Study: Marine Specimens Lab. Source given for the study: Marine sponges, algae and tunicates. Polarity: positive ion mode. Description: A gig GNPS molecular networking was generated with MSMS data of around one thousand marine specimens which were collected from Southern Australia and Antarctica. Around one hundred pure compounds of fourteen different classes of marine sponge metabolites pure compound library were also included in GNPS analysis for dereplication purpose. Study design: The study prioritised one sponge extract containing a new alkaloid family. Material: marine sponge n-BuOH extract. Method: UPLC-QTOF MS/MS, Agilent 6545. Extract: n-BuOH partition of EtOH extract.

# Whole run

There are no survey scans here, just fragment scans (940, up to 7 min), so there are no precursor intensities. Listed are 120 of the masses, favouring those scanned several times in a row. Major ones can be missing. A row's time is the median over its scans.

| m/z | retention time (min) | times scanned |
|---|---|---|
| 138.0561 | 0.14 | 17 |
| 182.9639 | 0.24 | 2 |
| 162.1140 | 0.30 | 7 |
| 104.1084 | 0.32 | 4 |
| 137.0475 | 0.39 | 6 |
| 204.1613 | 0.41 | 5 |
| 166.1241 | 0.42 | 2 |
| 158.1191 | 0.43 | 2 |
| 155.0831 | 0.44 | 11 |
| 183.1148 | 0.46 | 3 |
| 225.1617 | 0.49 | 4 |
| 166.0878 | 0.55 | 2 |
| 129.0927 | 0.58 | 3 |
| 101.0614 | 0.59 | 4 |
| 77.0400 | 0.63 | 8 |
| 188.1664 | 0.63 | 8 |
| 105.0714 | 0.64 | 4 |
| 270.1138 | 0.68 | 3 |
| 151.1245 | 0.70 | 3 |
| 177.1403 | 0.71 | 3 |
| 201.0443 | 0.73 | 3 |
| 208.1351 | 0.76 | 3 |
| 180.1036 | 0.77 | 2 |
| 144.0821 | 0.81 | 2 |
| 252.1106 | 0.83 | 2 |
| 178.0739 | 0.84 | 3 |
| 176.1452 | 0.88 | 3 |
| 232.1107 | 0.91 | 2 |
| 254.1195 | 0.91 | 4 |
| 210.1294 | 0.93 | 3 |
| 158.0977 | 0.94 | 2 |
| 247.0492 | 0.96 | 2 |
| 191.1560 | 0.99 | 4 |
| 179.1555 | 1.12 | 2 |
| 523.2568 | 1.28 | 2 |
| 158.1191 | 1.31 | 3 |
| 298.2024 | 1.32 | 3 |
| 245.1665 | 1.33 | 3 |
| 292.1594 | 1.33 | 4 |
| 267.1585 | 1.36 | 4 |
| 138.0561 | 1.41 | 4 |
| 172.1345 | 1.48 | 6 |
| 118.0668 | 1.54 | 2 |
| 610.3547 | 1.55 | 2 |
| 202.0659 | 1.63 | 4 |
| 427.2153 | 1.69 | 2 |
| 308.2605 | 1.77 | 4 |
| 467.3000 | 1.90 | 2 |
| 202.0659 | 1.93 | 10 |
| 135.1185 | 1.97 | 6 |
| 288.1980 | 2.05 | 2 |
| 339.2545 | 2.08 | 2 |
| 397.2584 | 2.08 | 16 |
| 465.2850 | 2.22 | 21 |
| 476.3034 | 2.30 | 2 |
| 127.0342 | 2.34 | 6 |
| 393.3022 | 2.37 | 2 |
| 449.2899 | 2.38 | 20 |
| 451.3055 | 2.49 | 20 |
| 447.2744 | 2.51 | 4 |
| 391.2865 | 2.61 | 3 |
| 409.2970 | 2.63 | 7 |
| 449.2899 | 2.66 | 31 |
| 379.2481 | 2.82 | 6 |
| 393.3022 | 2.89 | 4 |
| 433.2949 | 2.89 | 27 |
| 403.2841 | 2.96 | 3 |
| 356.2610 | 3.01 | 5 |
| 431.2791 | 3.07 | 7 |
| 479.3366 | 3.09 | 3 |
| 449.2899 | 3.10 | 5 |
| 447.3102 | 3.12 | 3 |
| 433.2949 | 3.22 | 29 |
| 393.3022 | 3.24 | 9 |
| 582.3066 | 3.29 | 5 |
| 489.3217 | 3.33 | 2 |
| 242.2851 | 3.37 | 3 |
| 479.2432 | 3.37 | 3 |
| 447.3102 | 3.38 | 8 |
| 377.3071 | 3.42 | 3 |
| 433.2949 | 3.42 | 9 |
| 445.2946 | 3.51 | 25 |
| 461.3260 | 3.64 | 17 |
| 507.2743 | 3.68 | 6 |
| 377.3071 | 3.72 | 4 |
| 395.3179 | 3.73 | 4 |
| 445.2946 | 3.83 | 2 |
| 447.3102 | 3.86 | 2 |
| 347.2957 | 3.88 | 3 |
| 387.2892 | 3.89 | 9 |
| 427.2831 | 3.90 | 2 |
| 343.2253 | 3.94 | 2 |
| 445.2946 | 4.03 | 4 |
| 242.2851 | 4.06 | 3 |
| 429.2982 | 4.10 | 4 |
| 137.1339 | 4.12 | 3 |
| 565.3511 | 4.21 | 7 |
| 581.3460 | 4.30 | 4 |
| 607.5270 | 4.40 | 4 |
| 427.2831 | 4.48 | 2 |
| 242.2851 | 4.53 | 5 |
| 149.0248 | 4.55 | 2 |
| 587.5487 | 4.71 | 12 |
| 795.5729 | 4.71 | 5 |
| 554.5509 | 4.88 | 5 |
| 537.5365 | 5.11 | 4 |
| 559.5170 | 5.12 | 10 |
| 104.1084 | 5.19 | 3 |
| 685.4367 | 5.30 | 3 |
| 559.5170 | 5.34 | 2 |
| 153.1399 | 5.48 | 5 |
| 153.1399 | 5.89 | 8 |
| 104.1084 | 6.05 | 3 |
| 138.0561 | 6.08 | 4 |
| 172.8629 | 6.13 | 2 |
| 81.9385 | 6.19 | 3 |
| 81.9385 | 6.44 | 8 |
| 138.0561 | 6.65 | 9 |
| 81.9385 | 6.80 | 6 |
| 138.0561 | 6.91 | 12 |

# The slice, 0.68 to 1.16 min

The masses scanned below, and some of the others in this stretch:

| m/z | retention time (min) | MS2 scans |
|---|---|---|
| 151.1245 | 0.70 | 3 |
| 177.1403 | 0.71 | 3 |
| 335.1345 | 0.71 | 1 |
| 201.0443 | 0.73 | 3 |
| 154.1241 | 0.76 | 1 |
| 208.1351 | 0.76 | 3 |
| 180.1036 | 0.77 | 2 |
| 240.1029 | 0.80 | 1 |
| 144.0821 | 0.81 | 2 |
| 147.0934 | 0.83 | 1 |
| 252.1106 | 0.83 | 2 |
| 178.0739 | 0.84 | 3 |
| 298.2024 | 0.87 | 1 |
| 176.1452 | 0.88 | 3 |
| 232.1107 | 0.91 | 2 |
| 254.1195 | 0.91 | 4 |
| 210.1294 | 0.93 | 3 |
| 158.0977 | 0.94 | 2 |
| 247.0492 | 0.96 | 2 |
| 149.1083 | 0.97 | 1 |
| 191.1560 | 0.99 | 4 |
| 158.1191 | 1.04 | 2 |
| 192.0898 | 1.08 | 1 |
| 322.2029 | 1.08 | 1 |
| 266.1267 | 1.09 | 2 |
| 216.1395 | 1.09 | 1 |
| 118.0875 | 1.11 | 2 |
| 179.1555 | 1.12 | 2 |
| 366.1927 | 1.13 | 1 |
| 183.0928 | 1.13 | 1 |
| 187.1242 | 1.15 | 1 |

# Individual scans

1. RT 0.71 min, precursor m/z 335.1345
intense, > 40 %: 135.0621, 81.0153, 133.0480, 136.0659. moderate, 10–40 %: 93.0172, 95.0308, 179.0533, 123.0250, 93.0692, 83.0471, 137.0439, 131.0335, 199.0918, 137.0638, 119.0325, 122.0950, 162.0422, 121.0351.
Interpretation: Formula: undetermined. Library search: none.

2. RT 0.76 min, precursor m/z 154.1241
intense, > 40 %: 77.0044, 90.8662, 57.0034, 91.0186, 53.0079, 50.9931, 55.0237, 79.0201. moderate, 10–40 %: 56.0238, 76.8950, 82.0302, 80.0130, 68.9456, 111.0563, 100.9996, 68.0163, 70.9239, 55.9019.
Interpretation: Formula: undetermined. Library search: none.

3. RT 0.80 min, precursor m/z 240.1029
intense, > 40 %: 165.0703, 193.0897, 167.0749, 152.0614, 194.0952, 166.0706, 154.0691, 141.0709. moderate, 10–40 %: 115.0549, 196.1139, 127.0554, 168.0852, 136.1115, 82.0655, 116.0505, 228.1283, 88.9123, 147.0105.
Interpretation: Best ion formula, uncertain: C15H14NO2+. This scan alone may not settle the call. Confidence 0.73.
Assigned peaks: 82.0655 C5H8N+; 115.0549 C9H7+; 116.0505 C8H6N+; 127.0554 C10H7+; 141.0709 C11H9+ loss of C4H5NO2; 165.0703 C13H9+ loss of C2H5NO2; 194.0952 C14H12N+ loss of CH2O2

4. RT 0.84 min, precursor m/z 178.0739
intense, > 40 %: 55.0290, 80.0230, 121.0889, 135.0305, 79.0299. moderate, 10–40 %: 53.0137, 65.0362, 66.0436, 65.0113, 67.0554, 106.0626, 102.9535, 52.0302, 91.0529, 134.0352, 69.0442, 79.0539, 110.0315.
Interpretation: Fragments with one fitting formula: 69.0442 C3H5N2+, 67.0554 C5H7+, 55.0290 C2H3N2+, 53.0137 C2HN2+. Formula: undetermined. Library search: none.

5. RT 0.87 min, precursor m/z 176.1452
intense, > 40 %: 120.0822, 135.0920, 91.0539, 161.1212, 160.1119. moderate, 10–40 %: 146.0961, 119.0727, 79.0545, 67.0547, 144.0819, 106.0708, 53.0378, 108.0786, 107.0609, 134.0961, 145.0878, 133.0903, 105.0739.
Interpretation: Neutral losses: C4H8 to 120.0822. Fragments with one fitting formula: 79.0545 C6H7+, 67.0547 C5H7+. Formula: undetermined. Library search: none.

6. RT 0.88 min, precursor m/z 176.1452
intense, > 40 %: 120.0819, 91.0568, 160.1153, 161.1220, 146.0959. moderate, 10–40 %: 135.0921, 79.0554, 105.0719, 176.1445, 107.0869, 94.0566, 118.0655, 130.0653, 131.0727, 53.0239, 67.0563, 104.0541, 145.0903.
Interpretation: Neutral losses: C4H8 to 120.0819. Fragments with one fitting formula: 118.0655 C8H8N+, 79.0554 C6H7+. Formula: undetermined. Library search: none.

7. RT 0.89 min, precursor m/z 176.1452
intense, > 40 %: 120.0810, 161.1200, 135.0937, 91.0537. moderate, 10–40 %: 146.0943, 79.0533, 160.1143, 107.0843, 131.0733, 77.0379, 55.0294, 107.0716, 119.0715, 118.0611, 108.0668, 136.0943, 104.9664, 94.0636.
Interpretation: Fragments with one fitting formula: 120.0810 C8H10N+. Commonly read as 120.0810 (phenylalanine immonium), though other structures fit. Formula: undetermined. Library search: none.

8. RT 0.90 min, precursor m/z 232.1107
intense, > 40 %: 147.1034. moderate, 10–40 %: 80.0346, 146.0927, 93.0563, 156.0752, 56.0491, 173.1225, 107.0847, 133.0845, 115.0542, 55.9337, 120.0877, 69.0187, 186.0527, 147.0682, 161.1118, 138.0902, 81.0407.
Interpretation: Ion formula C15H15NNa+; adduct and structure open. Another ion of the same compound would help confirm this. Much of the strong signal is not assigned to this ion.

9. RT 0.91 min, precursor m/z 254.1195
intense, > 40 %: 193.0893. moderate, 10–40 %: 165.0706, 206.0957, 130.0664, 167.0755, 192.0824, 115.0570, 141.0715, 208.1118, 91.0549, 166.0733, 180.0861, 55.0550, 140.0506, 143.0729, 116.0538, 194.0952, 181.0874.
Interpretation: Ion C16H16NO2+, likely [M+H]+ of C16H15NO2; structure open. Confidence 0.95.
Assigned peaks: 55.0550 C4H7+; 91.0549 C7H7+; 130.0664 C9H8N+; 140.0506 C10H6N+; 165.0706 C13H9+ loss of C3H7NO2; 206.0957 C15H12N+ loss of CH4O2; 208.1118 C15H14N+ loss of CH2O2

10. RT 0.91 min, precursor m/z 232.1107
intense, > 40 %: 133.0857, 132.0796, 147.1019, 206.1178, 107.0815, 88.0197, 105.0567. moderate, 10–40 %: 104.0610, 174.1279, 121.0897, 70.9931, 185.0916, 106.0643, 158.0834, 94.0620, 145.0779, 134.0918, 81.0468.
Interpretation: Best ion formula, uncertain: C15H15NNa+. Another ion of the same compound would help confirm this. Much of the strong signal is not assigned to this ion.

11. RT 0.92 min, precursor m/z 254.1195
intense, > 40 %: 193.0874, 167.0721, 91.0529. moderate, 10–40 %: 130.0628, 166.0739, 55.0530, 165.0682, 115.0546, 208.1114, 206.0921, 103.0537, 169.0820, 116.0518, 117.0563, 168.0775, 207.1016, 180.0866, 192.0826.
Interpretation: Ion C16H16NO2+, likely [M+H]+ of C16H15NO2; structure open. Confidence 0.94.
Assigned peaks: 55.0530 C4H7+; 91.0529 C7H7+; 103.0537 C8H7+; 115.0546 C9H7+; 165.0682 C13H9+ loss of C3H7NO2; 208.1114 C15H14N+ loss of CH2O2

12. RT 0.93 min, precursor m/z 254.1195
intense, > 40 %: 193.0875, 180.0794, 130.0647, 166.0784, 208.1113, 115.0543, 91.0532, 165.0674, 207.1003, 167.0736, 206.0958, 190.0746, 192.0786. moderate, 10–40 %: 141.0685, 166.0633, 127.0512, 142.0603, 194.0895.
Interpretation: Fragments with one fitting formula: 115.0543 C9H7+. Formula: undetermined. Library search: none.

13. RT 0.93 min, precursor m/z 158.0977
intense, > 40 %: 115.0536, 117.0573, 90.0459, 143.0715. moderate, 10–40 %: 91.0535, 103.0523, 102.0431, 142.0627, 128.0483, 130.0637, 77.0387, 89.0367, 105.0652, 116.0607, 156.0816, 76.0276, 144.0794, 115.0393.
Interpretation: Fragments with one fitting formula: 156.0816 C11H10N+, 77.0387 C6H5+. Formula: undetermined. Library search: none.

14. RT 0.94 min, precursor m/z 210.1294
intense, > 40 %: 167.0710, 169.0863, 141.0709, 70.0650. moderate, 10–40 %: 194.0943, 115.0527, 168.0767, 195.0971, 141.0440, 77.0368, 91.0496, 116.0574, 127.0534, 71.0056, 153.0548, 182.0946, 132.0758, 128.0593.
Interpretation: Fragments with one fitting formula: 70.0650 C4H8N+. Commonly read as 70.0650 (proline immonium), though other structures fit. Formula: undetermined. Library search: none.

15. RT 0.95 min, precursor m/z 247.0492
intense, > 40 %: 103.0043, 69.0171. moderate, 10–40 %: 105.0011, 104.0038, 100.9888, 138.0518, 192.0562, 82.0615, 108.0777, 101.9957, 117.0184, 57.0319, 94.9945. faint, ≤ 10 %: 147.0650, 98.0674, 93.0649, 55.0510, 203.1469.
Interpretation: Fragments with one fitting formula: 57.0319 C3H5O+. Formula: undetermined. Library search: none.

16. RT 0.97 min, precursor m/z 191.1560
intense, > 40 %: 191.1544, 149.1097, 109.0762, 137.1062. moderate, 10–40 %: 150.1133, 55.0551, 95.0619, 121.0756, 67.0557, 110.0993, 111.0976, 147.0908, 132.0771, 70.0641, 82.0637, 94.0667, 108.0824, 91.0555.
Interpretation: Neutral losses: C3H6 to 149.1097. Fragments with one fitting formula: 109.0762 C6H9N2+, 67.0557 C5H7+, 55.0551 C4H7+. Formula: undetermined. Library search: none.

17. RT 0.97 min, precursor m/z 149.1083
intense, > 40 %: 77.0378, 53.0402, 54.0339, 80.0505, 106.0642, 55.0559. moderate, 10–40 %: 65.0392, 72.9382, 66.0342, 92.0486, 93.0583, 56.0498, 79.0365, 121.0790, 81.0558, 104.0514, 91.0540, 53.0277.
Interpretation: Neutral losses: C2H7N to 104.0514. Fragments with one fitting formula: 80.0505 C5H6N+, 66.0342 C4H4N+, 65.0392 C5H5+, 56.0498 C3H6N+, 54.0339 C3H4N+. Formula: undetermined. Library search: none.

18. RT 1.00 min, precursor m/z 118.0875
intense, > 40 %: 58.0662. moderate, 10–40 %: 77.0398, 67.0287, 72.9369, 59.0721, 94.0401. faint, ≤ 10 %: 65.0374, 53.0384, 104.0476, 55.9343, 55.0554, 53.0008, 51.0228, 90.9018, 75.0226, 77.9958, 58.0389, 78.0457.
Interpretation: Neutral losses: C2H4O2 to 58.0662. Fragments with one fitting formula: 58.0662 C3H8N+, 55.0554 C4H7+. Formula: undetermined. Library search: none.

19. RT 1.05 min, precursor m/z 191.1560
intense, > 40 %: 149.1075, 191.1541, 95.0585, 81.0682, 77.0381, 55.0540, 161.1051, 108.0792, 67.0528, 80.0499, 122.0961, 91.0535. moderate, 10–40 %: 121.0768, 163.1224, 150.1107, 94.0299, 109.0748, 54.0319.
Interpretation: Fragments with one fitting formula: 80.0499 C5H6N+, 55.0540 C4H7+. Formula: undetermined. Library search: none.

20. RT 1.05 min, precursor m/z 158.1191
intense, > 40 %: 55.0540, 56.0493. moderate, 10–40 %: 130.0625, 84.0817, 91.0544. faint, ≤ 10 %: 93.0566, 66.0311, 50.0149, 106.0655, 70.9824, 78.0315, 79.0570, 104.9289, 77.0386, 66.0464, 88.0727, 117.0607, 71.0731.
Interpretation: Fragments with one fitting formula: 84.0817 C5H10N+, 56.0493 C3H6N+, 55.0540 C4H7+. Formula: undetermined. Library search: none.

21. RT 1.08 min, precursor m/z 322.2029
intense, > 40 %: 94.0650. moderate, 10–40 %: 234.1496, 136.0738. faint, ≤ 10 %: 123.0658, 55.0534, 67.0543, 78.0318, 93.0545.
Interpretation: Fragments with one fitting formula: 94.0650 C6H8N+, 55.0534 C4H7+. Ranked ion formulas (unconfirmed): C15H32NO4S+ 0.27; C18H28NO4+ 0.18. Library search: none.

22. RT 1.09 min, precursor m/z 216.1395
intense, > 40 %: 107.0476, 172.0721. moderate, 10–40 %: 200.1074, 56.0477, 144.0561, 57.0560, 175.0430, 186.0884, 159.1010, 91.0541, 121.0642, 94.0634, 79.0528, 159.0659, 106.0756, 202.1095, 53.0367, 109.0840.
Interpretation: Fragments with one fitting formula: 91.0541 C7H7+. Commonly read as 91.0541 (benzyl or tropylium), though other structures fit. Formula: undetermined. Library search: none.

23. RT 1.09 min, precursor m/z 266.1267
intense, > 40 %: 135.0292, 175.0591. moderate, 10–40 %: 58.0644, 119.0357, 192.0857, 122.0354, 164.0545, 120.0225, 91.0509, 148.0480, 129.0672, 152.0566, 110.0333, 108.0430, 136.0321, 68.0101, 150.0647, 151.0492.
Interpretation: Fragments with one fitting formula: 110.0333 C4H4N3O+, 58.0644 C3H8N+. Formula: undetermined. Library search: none.

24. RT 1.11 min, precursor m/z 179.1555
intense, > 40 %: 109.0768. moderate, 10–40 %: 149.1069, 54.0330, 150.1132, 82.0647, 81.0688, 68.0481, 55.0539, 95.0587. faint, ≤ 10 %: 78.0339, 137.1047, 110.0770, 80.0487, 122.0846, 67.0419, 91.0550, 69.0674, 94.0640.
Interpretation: Best ion formula, uncertain: C11H19N2+. Confidence 0.51.
Assigned peaks: 54.0330 C3H4N+; 55.0539 C4H7+; 68.0481 C4H6N+; 78.0339 C5H4N+; 80.0487 C5H6N+ loss of C6H13N; 81.0688 C6H9+ loss of C5H10N2; 82.0647 C5H8N+ loss of C6H11N; 91.0550 C7H7+ loss of C4H12N2; 94.0640 C6H8N+ loss of C5H11N; 109.0768 C6H9N2+ loss of C5H10; 149.1069 C9H13N2+ loss of C2H6

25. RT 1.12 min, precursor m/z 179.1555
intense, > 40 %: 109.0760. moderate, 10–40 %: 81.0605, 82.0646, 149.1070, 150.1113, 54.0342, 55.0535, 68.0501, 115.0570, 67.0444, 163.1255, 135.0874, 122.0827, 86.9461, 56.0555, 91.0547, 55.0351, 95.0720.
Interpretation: Fragments with one fitting formula: 109.0760 C6H9N2+, 91.0547 C7H7+, 68.0501 C4H6N+, 54.0342 C3H4N+. Formula: undetermined. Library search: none.

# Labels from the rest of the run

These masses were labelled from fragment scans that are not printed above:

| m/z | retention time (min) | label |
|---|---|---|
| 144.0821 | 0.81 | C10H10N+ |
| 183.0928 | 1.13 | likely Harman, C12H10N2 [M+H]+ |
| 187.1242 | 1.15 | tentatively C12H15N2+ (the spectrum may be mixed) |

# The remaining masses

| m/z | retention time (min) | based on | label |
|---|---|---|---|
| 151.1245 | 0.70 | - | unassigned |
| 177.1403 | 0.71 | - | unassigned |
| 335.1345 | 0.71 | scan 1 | unassigned |
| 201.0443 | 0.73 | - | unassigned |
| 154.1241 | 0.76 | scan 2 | unassigned |
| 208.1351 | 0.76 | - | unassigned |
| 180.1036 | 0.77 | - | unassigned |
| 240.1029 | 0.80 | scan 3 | tentatively C15H14NO2+ |
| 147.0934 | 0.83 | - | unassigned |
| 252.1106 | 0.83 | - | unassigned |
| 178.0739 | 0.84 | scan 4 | unassigned |
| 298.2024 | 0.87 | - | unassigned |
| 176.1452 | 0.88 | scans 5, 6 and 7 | unassigned |
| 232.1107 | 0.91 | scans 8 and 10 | probably C15H15NNa+ (the spectrum may be mixed) |
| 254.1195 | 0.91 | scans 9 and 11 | probably C16H15NO2 [M+H]+ |
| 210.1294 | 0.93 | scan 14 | unassigned |
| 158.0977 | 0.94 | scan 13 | unassigned |
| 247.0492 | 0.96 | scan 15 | unassigned |
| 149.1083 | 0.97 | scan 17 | unassigned |
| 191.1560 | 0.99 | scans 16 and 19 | unassigned |
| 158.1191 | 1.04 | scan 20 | unassigned |
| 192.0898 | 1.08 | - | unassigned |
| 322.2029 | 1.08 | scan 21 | unassigned |
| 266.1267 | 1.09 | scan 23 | unassigned |
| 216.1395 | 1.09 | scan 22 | unassigned |
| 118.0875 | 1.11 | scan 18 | unassigned |
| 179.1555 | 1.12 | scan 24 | tentatively C11H19N2+ |
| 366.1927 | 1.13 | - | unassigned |